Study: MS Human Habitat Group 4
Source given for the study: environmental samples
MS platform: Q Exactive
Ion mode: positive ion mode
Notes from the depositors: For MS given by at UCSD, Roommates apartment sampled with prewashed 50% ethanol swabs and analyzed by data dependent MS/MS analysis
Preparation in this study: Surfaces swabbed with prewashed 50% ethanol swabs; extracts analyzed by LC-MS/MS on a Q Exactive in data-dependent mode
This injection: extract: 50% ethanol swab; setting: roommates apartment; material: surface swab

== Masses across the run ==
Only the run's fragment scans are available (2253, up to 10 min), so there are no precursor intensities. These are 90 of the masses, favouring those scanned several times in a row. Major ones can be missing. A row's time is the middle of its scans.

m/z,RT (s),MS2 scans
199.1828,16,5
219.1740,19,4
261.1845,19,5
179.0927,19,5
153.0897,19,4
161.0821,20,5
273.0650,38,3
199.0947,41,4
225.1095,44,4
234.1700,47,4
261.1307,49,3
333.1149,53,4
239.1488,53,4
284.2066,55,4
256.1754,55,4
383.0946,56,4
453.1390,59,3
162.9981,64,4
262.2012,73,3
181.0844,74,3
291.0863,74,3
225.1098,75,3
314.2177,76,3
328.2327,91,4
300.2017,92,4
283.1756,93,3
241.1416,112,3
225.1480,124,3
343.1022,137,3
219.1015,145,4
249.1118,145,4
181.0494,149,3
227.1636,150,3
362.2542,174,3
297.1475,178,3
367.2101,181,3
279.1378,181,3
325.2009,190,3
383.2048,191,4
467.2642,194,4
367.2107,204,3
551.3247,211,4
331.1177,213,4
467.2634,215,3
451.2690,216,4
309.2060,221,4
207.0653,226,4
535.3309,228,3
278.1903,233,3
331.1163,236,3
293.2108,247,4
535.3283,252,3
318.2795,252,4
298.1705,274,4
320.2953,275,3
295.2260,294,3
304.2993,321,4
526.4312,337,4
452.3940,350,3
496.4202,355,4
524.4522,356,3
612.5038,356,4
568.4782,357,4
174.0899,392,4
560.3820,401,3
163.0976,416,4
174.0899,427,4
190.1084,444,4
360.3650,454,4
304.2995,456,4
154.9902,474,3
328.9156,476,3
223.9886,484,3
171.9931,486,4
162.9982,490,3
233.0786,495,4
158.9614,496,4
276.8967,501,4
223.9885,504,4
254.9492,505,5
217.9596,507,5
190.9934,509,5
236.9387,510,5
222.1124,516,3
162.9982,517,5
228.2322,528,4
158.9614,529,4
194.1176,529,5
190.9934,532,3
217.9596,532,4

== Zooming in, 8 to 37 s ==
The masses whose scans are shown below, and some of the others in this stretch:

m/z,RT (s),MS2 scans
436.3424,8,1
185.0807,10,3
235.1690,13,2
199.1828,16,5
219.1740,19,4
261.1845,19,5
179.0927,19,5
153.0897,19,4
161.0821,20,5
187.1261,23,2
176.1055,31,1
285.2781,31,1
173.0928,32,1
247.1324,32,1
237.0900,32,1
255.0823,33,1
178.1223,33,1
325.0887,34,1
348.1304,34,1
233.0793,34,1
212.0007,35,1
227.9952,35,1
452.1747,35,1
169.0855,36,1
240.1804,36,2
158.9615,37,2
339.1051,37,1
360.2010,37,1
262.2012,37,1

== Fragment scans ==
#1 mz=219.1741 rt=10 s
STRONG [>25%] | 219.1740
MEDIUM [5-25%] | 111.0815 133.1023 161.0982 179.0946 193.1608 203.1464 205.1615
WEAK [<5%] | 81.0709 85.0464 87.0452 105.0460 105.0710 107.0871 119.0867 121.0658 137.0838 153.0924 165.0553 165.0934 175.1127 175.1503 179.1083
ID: Ion formula probably C15H23O+.

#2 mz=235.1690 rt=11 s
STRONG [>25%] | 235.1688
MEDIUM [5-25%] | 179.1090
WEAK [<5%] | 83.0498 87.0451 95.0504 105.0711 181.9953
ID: Ion C15H23O2+, likely [M+H]+ of C15H22O2; structure open.

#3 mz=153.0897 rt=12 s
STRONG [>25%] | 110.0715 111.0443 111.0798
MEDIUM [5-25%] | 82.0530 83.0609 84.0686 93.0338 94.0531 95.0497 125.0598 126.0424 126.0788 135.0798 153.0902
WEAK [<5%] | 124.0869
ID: Ion formula probably C9H13O2+.

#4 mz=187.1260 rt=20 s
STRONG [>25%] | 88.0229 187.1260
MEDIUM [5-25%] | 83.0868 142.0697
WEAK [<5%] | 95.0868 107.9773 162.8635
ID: Ion formula C9H19N2S+; adduct and structure open. This scan alone may not settle the call.

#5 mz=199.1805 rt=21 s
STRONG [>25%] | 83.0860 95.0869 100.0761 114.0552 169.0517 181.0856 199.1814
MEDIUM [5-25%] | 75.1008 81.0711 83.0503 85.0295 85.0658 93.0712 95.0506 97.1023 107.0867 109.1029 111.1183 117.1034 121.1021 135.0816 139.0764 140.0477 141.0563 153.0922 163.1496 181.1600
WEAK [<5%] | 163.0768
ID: Ion formula probably C11H23N2O+. This scan alone may not settle the call.

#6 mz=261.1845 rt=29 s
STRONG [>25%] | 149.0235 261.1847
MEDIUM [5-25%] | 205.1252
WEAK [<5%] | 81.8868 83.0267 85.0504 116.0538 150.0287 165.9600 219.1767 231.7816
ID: Ion formula probably C17H25O2+. The call may need more than this one scan.

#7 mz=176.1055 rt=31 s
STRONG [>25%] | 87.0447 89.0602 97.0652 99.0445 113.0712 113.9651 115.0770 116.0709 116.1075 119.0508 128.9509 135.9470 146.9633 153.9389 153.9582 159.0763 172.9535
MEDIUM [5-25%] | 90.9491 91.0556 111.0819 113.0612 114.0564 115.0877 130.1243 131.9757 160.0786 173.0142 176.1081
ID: Fragments with one fitting formula: 97.0652 C6H9O+, 87.0447 C4H7O2+.

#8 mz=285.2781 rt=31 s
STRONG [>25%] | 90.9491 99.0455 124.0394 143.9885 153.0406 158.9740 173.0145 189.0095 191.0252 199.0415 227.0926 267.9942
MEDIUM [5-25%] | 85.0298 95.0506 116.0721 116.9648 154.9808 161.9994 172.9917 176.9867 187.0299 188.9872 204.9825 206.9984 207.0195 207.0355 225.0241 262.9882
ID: Ion formula C18H37O2+; adduct and structure open. This scan alone may not settle the call. Much of the strong signal is not assigned to this ion.

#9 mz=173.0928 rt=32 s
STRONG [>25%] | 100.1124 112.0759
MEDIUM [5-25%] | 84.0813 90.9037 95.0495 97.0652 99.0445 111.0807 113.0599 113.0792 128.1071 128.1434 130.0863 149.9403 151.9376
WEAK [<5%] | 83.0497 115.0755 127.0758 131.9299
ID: Ion C7H13N2O3+, likely [M+H]+ of C7H12N2O3; structure open.
Peak formulas, by exact mass: m/z 130.0863 C6H12NO2+; m/z 115.0755 C6H11O2+; m/z 113.0599 C6H9O2+; m/z 112.0759 C6H10NO+; m/z 99.0445 C5H7O2+; m/z 97.0652 C6H9O+; m/z 95.0495 C6H7O+; m/z 84.0813 C5H10N+; m/z 83.0497 C5H7O+

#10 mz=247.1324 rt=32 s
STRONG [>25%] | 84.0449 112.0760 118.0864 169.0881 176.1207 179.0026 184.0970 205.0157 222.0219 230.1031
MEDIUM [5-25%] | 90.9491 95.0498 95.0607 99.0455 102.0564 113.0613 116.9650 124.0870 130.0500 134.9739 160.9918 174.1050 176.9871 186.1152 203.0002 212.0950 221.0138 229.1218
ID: Precursor loses H2O + NH3 to 212.0950. Fragments with one fitting formula: 124.0870 C6H10N3+, 112.0760 C6H10NO+, 95.0607 C5H7N2+, 95.0498 C6H7O+, 84.0449 C4H6NO+. Possible markers: 84.0449 (glutamate or glutamine fragment).

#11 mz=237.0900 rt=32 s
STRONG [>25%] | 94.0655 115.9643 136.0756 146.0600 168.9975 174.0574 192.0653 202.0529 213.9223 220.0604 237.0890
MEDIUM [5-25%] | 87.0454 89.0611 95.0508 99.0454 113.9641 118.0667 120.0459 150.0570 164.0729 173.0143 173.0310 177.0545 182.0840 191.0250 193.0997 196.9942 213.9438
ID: Precursor loses H2O + NH3 to 202.0529, CO2 to 193.0997. Fragments with one fitting formula: 94.0655 C6H8N+.

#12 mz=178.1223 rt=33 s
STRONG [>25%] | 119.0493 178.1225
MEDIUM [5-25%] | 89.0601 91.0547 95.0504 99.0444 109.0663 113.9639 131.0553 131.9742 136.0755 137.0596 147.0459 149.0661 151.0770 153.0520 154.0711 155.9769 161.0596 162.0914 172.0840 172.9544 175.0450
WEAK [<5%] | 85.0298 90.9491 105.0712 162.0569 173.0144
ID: Ion C11H16NO+, likely [M+H]+ of C11H15NO; structure open.

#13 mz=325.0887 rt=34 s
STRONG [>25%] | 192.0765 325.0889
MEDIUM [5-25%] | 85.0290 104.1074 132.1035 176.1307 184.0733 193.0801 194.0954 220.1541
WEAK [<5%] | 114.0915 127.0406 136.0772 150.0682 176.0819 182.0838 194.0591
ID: Ion formula probably C13H18NaO8+. This scan alone may not settle the call.
Peak formulas, by exact mass: m/z 325.0889 C13H18NaO8+ (precursor); m/z 85.0290 C4H5O2+

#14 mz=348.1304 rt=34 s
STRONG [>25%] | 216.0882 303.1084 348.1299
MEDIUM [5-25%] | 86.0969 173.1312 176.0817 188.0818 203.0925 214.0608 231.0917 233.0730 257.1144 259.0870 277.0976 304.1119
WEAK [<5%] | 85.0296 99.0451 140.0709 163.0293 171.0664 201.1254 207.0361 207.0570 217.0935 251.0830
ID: [M+H]+ of C15H17N5O5; probably Kinetin Riboside, OCC1OC(n2cnc3c(NCc4ccco4)ncnc32)C(O)C1O or a near isomer.
Candidates for C15H17N5O5 [M+H]+, with the chance of each: Kinetin Riboside, OCC1OC(n2cnc3c(NCc4ccco4)ncnc32)C(O)C1O: 47%; CC#Cc1nc(N)c2c(C(N)=O)cn(C3OC(CO)C(O)C3O)c2n1: 6%; other: 47%
Peak formulas, by exact mass: m/z 348.1299 C15H18N5O5+ (precursor); m/z 303.1084 C14H15N4O4+; m/z 216.0882 C10H10N5O+; m/z 214.0608 C11H8N3O2+; m/z 188.0818 C10H10N3O+; m/z 176.0817 C9H10N3O+; m/z 171.0664 C9H7N4+; m/z 140.0709 C7H10NO2+; m/z 99.0451 C5H7O2+; m/z 86.0969 C5H12N+

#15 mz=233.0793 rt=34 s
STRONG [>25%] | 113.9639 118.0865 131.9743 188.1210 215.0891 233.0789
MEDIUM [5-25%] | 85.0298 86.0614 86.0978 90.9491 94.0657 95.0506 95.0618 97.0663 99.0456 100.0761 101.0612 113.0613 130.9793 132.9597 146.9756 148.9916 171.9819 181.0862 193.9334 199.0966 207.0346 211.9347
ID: Ion formula probably C11H14NaO4+. This ion alone may not settle the call. Much of the strong signal is not assigned to this ion.

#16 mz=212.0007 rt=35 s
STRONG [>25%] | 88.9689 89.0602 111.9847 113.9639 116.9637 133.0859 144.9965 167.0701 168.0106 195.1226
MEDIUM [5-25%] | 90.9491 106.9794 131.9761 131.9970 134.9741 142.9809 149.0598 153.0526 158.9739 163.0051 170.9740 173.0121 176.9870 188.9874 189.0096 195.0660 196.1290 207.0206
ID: Reads as iron adduct ion (FeC7H10NO3+). This scan alone may not settle the call.

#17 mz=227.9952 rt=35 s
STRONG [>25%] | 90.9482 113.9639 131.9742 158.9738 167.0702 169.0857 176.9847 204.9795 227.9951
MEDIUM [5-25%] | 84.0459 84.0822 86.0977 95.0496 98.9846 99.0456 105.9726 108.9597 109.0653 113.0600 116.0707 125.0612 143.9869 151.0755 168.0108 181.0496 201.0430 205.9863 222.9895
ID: Reads as iron adduct ion (FeC7H10NO4+).

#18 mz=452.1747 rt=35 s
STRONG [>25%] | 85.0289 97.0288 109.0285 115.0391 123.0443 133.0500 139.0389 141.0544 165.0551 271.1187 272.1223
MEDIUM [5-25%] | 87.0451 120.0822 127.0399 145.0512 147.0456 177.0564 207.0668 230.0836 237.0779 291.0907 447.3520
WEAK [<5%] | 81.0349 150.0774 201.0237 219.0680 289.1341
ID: Tentatively COc1cc(OC2OC(COC3OCC(O)(CO)C3O)C(O)C(O)C2O)ccc1O or a related isomer (C18H26O12, [M+NH4]+).
Peak formulas, by exact mass: m/z 271.1187 C13H19O6+; m/z 165.0551 C9H9O3+; m/z 141.0544 C7H9O3+; m/z 139.0389 C7H7O3+; m/z 133.0500 C5H9O4+; m/z 127.0399 C6H7O3+; m/z 123.0443 C7H7O2+; m/z 115.0391 C5H7O3+; m/z 109.0285 C6H5O2+; m/z 97.0288 C5H5O2+; m/z 85.0289 C4H5O2+

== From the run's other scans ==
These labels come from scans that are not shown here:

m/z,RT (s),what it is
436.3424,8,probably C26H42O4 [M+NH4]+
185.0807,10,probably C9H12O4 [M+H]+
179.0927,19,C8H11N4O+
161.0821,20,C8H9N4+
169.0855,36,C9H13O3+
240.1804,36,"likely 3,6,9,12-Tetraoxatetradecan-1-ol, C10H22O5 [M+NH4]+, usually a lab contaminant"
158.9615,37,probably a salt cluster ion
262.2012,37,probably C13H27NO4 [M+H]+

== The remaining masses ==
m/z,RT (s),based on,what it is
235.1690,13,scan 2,probably C15H22O2 [M+H]+
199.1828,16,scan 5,tentatively C11H23N2O+
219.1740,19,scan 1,tentatively C15H23O+
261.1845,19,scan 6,tentatively C17H25O2+
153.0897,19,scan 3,tentatively C9H13O2+
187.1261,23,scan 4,probably C9H19N2S+
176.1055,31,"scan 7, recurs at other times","unlabelled (perhaps background, or a peak's tail)"
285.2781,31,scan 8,probably C18H37O2+ (the spectrum may be mixed)
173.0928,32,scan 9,probably C7H12N2O3 [M+H]+
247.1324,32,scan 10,unlabelled
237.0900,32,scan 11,unlabelled
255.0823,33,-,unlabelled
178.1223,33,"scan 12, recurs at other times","probably C11H15NO [M+H]+ (perhaps background, or a peak's tail)"
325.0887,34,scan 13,tentatively C13H18NaO8+
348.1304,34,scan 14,"likely Kinetin Riboside or an isomer, C15H17N5O5 [M+H]+"
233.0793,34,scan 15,tentatively C11H14NaO4+ (the spectrum may be mixed)
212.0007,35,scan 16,probably an iron adduct ion
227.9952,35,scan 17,probably an iron adduct ion
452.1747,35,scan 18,"tentatively COc1cc(OC2OC(COC3OCC(O)(CO)C3O)C(O)C(O)C2O)ccc1O or an isomer, C18H26O12 [M+NH4]+"
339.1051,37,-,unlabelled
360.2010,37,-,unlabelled